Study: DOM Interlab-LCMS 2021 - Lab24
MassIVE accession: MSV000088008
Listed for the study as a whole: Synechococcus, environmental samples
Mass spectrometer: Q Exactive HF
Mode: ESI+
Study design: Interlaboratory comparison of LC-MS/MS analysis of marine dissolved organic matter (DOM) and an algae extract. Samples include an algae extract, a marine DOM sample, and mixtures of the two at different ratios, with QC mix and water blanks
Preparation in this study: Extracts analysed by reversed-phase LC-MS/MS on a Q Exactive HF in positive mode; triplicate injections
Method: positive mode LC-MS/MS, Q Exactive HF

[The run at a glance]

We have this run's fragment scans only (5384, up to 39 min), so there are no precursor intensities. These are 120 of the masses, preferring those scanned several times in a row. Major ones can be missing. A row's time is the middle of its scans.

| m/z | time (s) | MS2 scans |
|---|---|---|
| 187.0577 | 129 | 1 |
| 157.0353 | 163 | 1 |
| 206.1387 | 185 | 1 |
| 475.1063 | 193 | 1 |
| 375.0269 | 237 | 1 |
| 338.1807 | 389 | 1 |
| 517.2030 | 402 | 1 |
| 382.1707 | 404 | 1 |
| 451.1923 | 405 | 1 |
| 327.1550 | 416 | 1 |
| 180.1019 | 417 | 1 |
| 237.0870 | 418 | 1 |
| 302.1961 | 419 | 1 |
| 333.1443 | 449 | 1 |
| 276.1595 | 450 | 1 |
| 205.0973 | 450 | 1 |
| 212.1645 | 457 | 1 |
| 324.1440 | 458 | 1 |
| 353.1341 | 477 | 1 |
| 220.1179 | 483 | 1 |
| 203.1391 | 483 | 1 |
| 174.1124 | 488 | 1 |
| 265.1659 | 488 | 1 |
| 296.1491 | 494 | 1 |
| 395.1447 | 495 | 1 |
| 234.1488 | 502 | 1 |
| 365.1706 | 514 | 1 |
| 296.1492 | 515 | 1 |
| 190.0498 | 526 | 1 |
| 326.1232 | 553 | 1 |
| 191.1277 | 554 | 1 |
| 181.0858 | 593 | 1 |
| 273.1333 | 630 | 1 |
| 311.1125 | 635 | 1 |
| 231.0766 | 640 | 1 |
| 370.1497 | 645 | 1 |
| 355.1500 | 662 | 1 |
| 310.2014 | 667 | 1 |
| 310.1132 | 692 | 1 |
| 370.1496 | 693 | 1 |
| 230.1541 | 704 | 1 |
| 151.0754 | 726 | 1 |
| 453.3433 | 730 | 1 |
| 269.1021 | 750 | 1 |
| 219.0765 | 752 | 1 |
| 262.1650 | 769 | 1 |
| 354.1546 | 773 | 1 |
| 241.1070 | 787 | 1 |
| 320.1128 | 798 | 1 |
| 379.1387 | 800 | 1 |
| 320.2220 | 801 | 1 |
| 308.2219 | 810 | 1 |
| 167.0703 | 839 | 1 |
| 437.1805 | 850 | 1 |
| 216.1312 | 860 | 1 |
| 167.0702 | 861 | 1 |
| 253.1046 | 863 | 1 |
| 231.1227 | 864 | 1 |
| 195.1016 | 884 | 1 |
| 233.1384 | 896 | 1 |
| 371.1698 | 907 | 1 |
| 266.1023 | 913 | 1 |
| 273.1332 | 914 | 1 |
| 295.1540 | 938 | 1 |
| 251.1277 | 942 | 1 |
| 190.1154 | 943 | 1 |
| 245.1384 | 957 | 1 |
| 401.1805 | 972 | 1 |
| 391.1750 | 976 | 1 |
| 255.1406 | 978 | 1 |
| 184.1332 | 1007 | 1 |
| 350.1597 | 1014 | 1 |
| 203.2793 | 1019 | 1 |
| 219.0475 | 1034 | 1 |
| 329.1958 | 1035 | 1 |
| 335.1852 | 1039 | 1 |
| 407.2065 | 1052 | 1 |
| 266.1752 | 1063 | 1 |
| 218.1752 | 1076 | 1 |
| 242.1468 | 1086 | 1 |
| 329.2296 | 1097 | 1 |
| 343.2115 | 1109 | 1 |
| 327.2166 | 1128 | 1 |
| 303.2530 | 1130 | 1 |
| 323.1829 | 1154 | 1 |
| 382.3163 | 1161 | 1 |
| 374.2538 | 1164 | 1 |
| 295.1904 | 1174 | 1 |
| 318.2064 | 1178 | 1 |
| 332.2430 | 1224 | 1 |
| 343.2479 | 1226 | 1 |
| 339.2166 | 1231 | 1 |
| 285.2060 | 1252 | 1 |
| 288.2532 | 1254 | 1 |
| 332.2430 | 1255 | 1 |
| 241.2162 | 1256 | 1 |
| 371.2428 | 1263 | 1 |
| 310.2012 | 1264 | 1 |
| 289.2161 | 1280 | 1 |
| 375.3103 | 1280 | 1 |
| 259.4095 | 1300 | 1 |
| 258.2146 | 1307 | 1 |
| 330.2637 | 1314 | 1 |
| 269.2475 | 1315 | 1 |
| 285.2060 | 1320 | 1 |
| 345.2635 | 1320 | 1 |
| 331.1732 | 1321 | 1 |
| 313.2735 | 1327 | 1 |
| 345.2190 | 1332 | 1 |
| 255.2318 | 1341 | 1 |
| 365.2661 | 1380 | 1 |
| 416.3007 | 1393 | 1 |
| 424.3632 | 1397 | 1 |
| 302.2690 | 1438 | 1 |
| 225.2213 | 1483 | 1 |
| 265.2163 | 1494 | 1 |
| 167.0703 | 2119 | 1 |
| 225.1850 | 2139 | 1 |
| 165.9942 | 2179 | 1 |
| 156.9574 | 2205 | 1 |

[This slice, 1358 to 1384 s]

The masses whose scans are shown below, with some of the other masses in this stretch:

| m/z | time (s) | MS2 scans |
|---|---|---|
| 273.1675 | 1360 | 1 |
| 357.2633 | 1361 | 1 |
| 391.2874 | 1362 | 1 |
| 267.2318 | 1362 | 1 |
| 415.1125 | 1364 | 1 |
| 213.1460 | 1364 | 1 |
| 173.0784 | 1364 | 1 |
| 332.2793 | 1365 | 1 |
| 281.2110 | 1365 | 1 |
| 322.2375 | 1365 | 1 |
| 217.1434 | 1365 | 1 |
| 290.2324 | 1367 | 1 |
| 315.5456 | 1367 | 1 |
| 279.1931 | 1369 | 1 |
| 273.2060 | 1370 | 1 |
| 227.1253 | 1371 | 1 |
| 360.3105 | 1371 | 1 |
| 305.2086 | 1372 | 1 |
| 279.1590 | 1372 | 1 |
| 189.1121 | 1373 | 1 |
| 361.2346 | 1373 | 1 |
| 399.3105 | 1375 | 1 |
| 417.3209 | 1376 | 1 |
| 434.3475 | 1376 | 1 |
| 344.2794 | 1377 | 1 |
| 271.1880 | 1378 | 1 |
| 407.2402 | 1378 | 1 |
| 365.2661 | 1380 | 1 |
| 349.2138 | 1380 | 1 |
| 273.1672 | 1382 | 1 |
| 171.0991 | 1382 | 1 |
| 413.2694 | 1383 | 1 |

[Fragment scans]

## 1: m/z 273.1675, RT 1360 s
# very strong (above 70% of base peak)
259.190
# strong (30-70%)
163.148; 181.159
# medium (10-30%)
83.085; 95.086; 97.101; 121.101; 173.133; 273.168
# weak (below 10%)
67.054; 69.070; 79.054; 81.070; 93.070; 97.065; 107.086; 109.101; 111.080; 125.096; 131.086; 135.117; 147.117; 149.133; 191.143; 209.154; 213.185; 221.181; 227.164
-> By mass alone: 173.133 C13H17+, 163.148 C12H19+, 149.133 C11H17+, 131.086 C10H11+, 121.101 C9H13+, 109.101 C8H13+, 107.086 C8H11+, 97.101 C7H13+, 95.086 C7H11+, 93.070 C7H9+, 83.085 C6H11+, 81.070 C6H9+, 67.054 C5H7+. No confident formula. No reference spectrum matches.

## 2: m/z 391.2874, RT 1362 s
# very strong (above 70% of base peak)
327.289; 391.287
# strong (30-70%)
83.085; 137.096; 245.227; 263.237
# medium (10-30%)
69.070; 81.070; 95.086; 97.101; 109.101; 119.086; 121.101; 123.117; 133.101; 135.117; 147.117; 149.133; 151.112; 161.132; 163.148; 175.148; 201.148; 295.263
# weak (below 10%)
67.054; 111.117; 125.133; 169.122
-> By mass alone: 169.122 C10H17O2+, 163.148 C12H19+, 161.132 C12H17+, 151.112 C10H15O+, 149.133 C11H17+, 147.117 C11H15+, 137.096 C9H13O+, 135.117 C10H15+, 133.101 C10H13+, 125.133 C9H17+, 123.117 C9H15+, 121.101 C9H13+, 119.086 C9H11+, 111.117 C8H15+, 109.101 C8H13+, 97.101 C7H13+, 95.086 C7H11+, 83.085 C6H11+, 81.070 C6H9+, 69.070 C5H9+, 67.054 C5H7+. Formula candidates: C21H43O4S+ 0.36. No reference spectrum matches.

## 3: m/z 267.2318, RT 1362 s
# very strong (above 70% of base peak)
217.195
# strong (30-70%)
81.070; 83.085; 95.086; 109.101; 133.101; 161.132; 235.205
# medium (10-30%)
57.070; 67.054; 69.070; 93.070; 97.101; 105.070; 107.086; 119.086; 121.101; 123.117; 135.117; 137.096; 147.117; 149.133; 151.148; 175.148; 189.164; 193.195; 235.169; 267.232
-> A weak lead: FA 16:1;O methyl ester, C17H32O3, [M+H-H2O]+. (p = 0.55).
Fragment ions: m/z 267.232 C17H31O2+ (precursor); m/z 235.205 C16H27O+; m/z 217.195 C16H25+; m/z 193.195 C14H25+; m/z 189.164 C14H21+; m/z 151.148 C11H19+; m/z 149.133 C11H17+; m/z 137.096 C9H13O+; m/z 135.117 C10H15+; m/z 133.101 C10H13+; m/z 123.117 C9H15+; m/z 121.101 C9H13+; m/z 119.086 C9H11+; m/z 109.101 C8H13+; m/z 107.086 C8H11+; m/z 105.070 C8H9+; m/z 97.101 C7H13+; m/z 95.086 C7H11+; m/z 93.070 C7H9+; m/z 83.085 C6H11+; m/z 81.070 C6H9+; m/z 69.070 C5H9+; m/z 67.054 C5H7+; m/z 57.070 C4H9+

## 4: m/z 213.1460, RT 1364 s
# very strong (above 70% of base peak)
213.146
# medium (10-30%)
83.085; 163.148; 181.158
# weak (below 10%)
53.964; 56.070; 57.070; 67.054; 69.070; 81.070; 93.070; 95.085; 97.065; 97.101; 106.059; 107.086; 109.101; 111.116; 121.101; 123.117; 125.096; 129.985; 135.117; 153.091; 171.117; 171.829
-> Ion formula probably C10H22NaO3+. (p = 0.69).
Fragment ions: m/z 213.146 C10H22NaO3+ (precursor); m/z 135.117 C10H15+; m/z 125.096 C8H13O+; m/z 123.117 C9H15+; m/z 121.101 C9H13+; m/z 111.116 C8H15+; m/z 109.101 C8H13+; m/z 107.086 C8H11+; m/z 97.101 C7H13+; m/z 97.065 C6H9O+; m/z 95.085 C7H11+; m/z 93.070 C7H9+; m/z 83.085 C6H11+; m/z 81.070 C6H9+; m/z 69.070 C5H9+; m/z 67.054 C5H7+; m/z 57.070 C4H9+

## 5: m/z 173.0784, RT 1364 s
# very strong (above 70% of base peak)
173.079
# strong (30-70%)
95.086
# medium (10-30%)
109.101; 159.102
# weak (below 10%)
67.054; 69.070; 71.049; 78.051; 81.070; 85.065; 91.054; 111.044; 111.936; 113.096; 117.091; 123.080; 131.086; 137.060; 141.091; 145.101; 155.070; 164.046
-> Ion formula probably C6H14NaO4+. The call may need more than this one scan.

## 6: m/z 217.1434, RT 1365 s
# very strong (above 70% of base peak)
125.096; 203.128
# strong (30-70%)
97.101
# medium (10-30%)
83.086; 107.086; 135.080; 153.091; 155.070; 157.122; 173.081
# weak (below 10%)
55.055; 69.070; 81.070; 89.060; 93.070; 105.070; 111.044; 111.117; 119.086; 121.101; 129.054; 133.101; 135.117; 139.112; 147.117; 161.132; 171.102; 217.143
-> [M+H]+ of C11H20O4; a weak lead is Dimethyl azelate, COC(=O)CCCCCCCC(=O)OC or something close to it. (p = 0.52). Class: Fatty Acyls.
Fragment ions: m/z 217.143 C11H21O4+ (precursor); m/z 203.128 C10H19O4+; m/z 173.081 C8H13O4+; m/z 171.102 C9H15O3+; m/z 157.122 C9H17O2+; m/z 155.070 C8H11O3+; m/z 153.091 C9H13O2+; m/z 139.112 C9H15O+; m/z 135.080 C9H11O+; m/z 133.101 C10H13+; m/z 129.054 C6H9O3+; m/z 125.096 C8H13O+; m/z 121.101 C9H13+; m/z 119.086 C9H11+; m/z 111.117 C8H15+; m/z 111.044 C6H7O2+; m/z 107.086 C8H11+; m/z 97.101 C7H13+; m/z 93.070 C7H9+; m/z 89.060 C4H9O2+; m/z 83.086 C6H11+; m/z 81.070 C6H9+; m/z 69.070 C5H9+; m/z 55.055 C4H7+
Ranked candidates for C11H20O4 [M+H]+: Dimethyl azelate, COC(=O)CCCCCCCC(=O)OC: 0.40; 10-Methoxy-10-oxodecanoic acid, COC(=O)CCCCCCCCC(=O)O: 0.04; none of these: 0.56

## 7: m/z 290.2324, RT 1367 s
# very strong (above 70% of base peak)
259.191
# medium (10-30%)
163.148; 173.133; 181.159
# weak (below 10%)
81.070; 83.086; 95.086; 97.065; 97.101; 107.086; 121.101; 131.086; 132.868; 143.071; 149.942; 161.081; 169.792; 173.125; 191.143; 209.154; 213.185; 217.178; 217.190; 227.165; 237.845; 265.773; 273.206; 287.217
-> [M+NH4]+ of C15H28O4; a weak lead is Dimethyl brassylate, COC(=O)CCCCCCCCCCCC(=O)OC or something close to it. (p = 0.50). Class: Fatty Acyls.
Fragment ions: m/z 273.206 C15H29O4+; m/z 259.191 C14H27O4+; m/z 213.185 C13H25O2+; m/z 181.159 C12H21O+; m/z 173.133 C13H17+; m/z 163.148 C12H19+; m/z 107.086 C8H11+
Ranked candidates for C15H28O4 [M+NH4]+: Dimethyl brassylate, COC(=O)CCCCCCCCCCCC(=O)OC: 0.27; none of these: 0.73

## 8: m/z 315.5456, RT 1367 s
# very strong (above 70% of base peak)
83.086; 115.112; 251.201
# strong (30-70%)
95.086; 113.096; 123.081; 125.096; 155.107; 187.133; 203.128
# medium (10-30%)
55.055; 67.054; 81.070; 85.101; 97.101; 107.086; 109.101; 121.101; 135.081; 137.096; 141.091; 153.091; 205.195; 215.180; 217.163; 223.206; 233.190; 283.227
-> By mass alone: 115.112 C7H15O+, 113.096 C7H13O+, 109.101 C8H13+, 107.086 C8H11+, 97.101 C7H13+, 95.086 C7H11+, 85.101 C6H13+, 83.086 C6H11+, 81.070 C6H9+, 67.054 C5H7+, 55.055 C4H7+. No confident formula. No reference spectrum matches.

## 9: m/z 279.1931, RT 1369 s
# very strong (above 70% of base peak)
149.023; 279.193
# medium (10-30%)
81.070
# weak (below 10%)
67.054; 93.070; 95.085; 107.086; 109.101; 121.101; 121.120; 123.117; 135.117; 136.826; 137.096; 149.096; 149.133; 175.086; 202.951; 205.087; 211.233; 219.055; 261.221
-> The ion is C15H28NaO3+. This ion alone may not settle the call.

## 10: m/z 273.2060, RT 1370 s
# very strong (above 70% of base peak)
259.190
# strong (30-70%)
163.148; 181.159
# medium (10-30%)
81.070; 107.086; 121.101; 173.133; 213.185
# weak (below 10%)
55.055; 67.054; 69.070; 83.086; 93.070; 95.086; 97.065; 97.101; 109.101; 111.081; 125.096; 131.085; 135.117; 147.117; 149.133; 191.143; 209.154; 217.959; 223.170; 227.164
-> Ion C15H29O4+, likely [M+H]+ of C15H28O4; structure open. (p = 0.99). Class: Fatty Acyls.
Fragment ions: m/z 259.190 C14H27O4+; m/z 227.164 C13H23O3+; m/z 213.185 C13H25O2+; m/z 209.154 C13H21O2+; m/z 191.143 C13H19O+; m/z 181.159 C12H21O+; m/z 173.133 C13H17+; m/z 163.148 C12H19+; m/z 131.085 C10H11+; m/z 121.101 C9H13+; m/z 111.081 C7H11O+; m/z 109.101 C8H13+; m/z 107.086 C8H11+; m/z 97.101 C7H13+; m/z 97.065 C6H9O+; m/z 95.086 C7H11+; m/z 93.070 C7H9+; m/z 83.086 C6H11+; m/z 81.070 C6H9+
Ranked candidates for C15H28O4 [M+H]+: Dimethyl brassylate, COC(=O)CCCCCCCCCCCC(=O)OC: 0.15; none of these: 0.85

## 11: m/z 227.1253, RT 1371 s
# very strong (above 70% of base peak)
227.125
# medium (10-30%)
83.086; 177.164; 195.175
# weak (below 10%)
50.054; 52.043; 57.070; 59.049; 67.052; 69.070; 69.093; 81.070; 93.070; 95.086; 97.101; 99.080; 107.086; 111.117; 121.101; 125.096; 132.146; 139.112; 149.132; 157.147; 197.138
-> Ion C10H20NaO4+, likely [M+Na]+ of C10H20O4; structure open. (p = 0.83).
Fragment ions: m/z 227.125 C10H20NaO4+ (precursor); m/z 139.112 C9H15O+; m/z 125.096 C8H13O+; m/z 121.101 C9H13+; m/z 111.117 C8H15+; m/z 107.086 C8H11+; m/z 99.080 C6H11O+; m/z 97.101 C7H13+; m/z 95.086 C7H11+; m/z 93.070 C7H9+; m/z 83.086 C6H11+; m/z 81.070 C6H9+; m/z 69.070 C5H9+; m/z 59.049 C3H7O+; m/z 57.070 C4H9+

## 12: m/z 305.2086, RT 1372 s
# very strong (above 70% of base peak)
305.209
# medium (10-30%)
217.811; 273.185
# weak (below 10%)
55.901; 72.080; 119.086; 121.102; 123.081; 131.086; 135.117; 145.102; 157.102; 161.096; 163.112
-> The ion is C17H30NaO3+. This ion alone may not settle the call. (p = 0.92).
Fragment ions: m/z 305.209 C17H30NaO3+ (precursor); m/z 163.112 C11H15O+; m/z 161.096 C11H13O+; m/z 157.102 C12H13+; m/z 145.102 C11H13+; m/z 135.117 C10H15+; m/z 131.086 C10H11+; m/z 123.081 C8H11O+; m/z 121.102 C9H13+; m/z 119.086 C9H11+

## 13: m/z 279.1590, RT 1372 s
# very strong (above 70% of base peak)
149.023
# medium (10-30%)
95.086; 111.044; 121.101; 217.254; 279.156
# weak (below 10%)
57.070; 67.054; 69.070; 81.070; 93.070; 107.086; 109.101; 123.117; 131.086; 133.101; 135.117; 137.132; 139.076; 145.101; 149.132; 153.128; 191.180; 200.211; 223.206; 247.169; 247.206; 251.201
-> Ion C16H23O4+, likely [M+H]+ of C16H22O4; structure open. (p = 1.00). Class: Benzene and substituted derivatives.
Fragment ions: m/z 279.156 C16H23O4+ (precursor); m/z 153.128 C10H17O+; m/z 149.132 C11H17+; m/z 149.023 C8H5O3+; m/z 145.101 C11H13+; m/z 137.132 C10H17+; m/z 135.117 C10H15+; m/z 133.101 C10H13+; m/z 131.086 C10H11+; m/z 123.117 C9H15+; m/z 121.101 C9H13+; m/z 111.044 C6H7O2+; m/z 109.101 C8H13+; m/z 107.086 C8H11+; m/z 95.086 C7H11+; m/z 93.070 C7H9+; m/z 81.070 C6H9+; m/z 69.070 C5H9+; m/z 67.054 C5H7+; m/z 57.070 C4H9+
Ranked candidates for C16H22O4 [M+H]+: Dibutyl phthalate, CCCCOC(=O)c1ccccc1C(=O)OCCCC: 0.29; Diisobutyl phthalate, CC(C)COC(=O)c1ccccc1C(=O)OCC(C)C: 0.08; Octyl hydrogen phthalate, CCCCCCCCOC(=O)c1ccccc1C(=O)O: 0.05; MEHP, CCCCC(CC)COC(=O)c1ccccc1C(=O)O: 0.05; 2-octan-2-yloxycarbonylbenzoic acid, CCCCCCC(C)OC(=O)c1ccccc1C(=O)O: 0.03; none of these: 0.50

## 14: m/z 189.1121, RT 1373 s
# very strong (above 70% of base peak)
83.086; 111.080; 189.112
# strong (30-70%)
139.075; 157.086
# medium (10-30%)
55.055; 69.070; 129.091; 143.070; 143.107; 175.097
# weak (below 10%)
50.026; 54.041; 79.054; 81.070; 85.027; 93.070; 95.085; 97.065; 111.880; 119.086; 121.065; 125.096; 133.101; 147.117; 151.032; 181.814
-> [M+H]+ of C9H16O4; a weak lead is Suberic acid monomethyl ester, COC(=O)CCCCCCC(=O)O or something close to it. (p = 0.51).
Fragment ions: m/z 189.112 C9H17O4+ (precursor); m/z 175.097 C8H15O4+; m/z 157.086 C8H13O3+; m/z 143.107 C8H15O2+; m/z 143.070 C7H11O3+; m/z 139.075 C8H11O2+; m/z 129.091 C7H13O2+; m/z 125.096 C8H13O+; m/z 111.080 C7H11O+; m/z 97.065 C6H9O+; m/z 93.070 C7H9+; m/z 83.086 C6H11+; m/z 69.070 C5H9+; m/z 55.055 C4H7+
Ranked candidates for C9H16O4 [M+H]+: Suberic acid monomethyl ester, COC(=O)CCCCCCC(=O)O: 0.35; Azelaic acid, O=C(O)CCCCCCCC(=O)O: 0.10; none of these: 0.55

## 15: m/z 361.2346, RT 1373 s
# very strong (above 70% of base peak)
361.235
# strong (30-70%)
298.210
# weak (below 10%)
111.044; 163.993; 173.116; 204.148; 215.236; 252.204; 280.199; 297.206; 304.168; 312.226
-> The ion is C20H34NaO4+. This ion alone may not settle the call.

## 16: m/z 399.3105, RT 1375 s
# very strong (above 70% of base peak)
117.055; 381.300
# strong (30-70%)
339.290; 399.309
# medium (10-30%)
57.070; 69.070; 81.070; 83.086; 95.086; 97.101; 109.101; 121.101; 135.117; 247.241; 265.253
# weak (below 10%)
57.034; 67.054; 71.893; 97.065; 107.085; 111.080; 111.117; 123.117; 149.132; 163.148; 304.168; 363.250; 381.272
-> Ion formula probably C23H43O5+.
Fragment ions: m/z 399.309 C23H43O5+ (precursor); m/z 381.300 C23H41O4+; m/z 339.290 C21H39O3+; m/z 265.253 C18H33O+; m/z 163.148 C12H19+; m/z 149.132 C11H17+; m/z 135.117 C10H15+; m/z 123.117 C9H15+; m/z 121.101 C9H13+; m/z 117.055 C5H9O3+; m/z 111.117 C8H15+; m/z 111.080 C7H11O+; m/z 109.101 C8H13+; m/z 107.085 C8H11+; m/z 97.101 C7H13+; m/z 97.065 C6H9O+; m/z 95.086 C7H11+; m/z 83.086 C6H11+; m/z 81.070 C6H9+; m/z 69.070 C5H9+; m/z 67.054 C5H7+; m/z 57.070 C4H9+; m/z 57.034 C3H5O+

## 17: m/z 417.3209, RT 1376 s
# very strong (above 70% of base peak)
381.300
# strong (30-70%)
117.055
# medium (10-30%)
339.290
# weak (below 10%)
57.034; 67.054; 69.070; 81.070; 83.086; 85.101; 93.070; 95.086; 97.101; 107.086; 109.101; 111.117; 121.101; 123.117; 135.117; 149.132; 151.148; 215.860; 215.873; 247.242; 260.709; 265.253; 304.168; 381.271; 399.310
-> Ion formula probably C23H45O6+.
Fragment ions: m/z 381.300 C23H41O4+; m/z 339.290 C21H39O3+; m/z 265.253 C18H33O+; m/z 135.117 C10H15+; m/z 121.101 C9H13+; m/z 117.055 C5H9O3+; m/z 109.101 C8H13+; m/z 97.101 C7H13+; m/z 95.086 C7H11+; m/z 83.086 C6H11+; m/z 81.070 C6H9+; m/z 69.070 C5H9+

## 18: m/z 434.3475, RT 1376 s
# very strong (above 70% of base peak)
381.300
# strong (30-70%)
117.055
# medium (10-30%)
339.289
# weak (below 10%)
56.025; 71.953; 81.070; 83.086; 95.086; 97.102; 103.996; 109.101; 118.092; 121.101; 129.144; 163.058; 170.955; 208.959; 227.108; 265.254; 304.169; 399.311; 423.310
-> Ion formula probably C23H48NO6+.
Fragment ions: m/z 399.311 C23H43O5+; m/z 381.300 C23H41O4+; m/z 339.289 C21H39O3+; m/z 117.055 C5H9O3+; m/z 109.101 C8H13+; m/z 97.102 C7H13+; m/z 95.086 C7H11+; m/z 83.086 C6H11+; m/z 81.070 C6H9+

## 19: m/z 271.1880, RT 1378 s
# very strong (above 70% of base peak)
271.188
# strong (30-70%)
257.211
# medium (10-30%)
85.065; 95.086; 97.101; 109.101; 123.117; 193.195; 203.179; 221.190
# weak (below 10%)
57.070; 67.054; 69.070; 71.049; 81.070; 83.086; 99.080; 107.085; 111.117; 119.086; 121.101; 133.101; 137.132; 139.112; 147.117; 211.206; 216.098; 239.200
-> By mass alone: 71.049 C4H7O+, 69.070 C5H9+, 67.054 C5H7+, 57.070 C4H9+. No confident formula. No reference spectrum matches.

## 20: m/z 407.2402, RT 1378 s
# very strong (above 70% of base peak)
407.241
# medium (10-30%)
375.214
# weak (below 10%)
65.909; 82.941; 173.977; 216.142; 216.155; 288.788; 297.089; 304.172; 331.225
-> Ion formula probably C21H36NaO6+. This ion alone may not settle the call.

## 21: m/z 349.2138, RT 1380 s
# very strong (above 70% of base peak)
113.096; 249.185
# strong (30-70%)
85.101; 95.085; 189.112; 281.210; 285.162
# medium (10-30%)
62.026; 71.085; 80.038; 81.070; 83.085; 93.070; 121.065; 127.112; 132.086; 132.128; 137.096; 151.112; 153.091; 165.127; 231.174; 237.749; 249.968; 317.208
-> By mass alone: 165.127 C11H17O+, 151.112 C10H15O+, 137.096 C9H13O+, 127.112 C8H15O+, 121.065 C8H9O+, 113.096 C7H13O+, 95.085 C7H11+, 93.070 C7H9+, 85.101 C6H13+, 83.085 C6H11+, 81.070 C6H9+, 71.085 C5H11+. No confident formula. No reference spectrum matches.

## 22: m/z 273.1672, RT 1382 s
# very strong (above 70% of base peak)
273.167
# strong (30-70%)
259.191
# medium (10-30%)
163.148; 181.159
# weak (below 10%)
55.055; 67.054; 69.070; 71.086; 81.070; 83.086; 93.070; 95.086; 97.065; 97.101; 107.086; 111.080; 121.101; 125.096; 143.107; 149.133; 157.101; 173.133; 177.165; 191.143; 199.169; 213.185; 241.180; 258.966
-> By mass alone: 173.133 C13H17+, 163.148 C12H19+, 149.133 C11H17+, 121.101 C9H13+, 107.086 C8H11+, 97.101 C7H13+, 95.086 C7H11+, 93.070 C7H9+, 83.086 C6H11+, 81.070 C6H9+, 55.055 C4H7+. No confident formula. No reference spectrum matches.

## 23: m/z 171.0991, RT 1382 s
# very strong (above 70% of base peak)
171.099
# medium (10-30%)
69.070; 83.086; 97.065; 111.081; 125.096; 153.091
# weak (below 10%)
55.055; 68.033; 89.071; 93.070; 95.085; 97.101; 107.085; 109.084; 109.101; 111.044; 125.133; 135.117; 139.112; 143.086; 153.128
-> By mass alone: 111.044 C6H7O2+, 97.065 C6H9O+. No confident formula. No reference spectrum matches.

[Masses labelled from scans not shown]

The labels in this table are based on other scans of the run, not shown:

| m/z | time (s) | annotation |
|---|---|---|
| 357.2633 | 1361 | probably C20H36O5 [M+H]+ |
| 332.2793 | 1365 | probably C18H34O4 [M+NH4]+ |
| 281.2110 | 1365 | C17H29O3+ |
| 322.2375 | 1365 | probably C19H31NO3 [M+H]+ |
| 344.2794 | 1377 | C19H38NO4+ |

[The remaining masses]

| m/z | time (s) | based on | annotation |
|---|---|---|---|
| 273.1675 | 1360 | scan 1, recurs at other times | unknown (perhaps background, or a peak's tail) |
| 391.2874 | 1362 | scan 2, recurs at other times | unknown (perhaps background, or a peak's tail) |
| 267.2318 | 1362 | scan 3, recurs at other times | tentatively FA 16:1;O methyl ester, C17H32O3 [M+H-H2O]+ (perhaps background, or a peak's tail) |
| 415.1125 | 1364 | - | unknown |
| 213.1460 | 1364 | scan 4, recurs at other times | tentatively C10H22NaO3+ (perhaps background, or a peak's tail) |
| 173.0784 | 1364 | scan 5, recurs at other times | tentatively C6H14NaO4+ (perhaps background, or a peak's tail) |
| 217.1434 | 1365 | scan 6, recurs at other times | tentatively Dimethyl azelate or an isomer, C11H20O4 [M+H]+ (perhaps background, or a peak's tail) |
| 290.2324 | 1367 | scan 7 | tentatively Dimethyl brassylate or an isomer, C15H28O4 [M+NH4]+ |
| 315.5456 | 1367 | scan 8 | unknown |
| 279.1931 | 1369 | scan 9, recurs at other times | probably C15H28NaO3+ (perhaps background, or a peak's tail) |
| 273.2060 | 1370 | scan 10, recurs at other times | probably C15H28O4 [M+H]+ (perhaps background, or a peak's tail) |
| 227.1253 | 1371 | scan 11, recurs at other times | probably C10H20O4 [M+Na]+ (perhaps background, or a peak's tail) |
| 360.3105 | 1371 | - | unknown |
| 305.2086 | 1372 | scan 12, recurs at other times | probably C17H30NaO3+ (perhaps background, or a peak's tail) |
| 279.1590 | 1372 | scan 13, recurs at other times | probably C16H22O4 [M+H]+ (perhaps background, or a peak's tail) |
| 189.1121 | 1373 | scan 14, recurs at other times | tentatively Suberic acid monomethyl ester or an isomer, C9H16O4 [M+H]+ (perhaps background, or a peak's tail) |
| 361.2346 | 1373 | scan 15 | probably C20H34NaO4+ |
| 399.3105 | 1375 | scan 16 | tentatively C23H43O5+ |
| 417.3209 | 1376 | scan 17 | tentatively C23H45O6+ |
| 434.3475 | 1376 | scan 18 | tentatively C23H48NO6+ |
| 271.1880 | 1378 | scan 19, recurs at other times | unknown (perhaps background, or a peak's tail) |
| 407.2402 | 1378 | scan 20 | tentatively C21H36NaO6+ |
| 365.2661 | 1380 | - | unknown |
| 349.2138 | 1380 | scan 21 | unknown |
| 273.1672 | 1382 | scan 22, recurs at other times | unknown (perhaps background, or a peak's tail) |
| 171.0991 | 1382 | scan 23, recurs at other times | unknown (perhaps background, or a peak's tail) |
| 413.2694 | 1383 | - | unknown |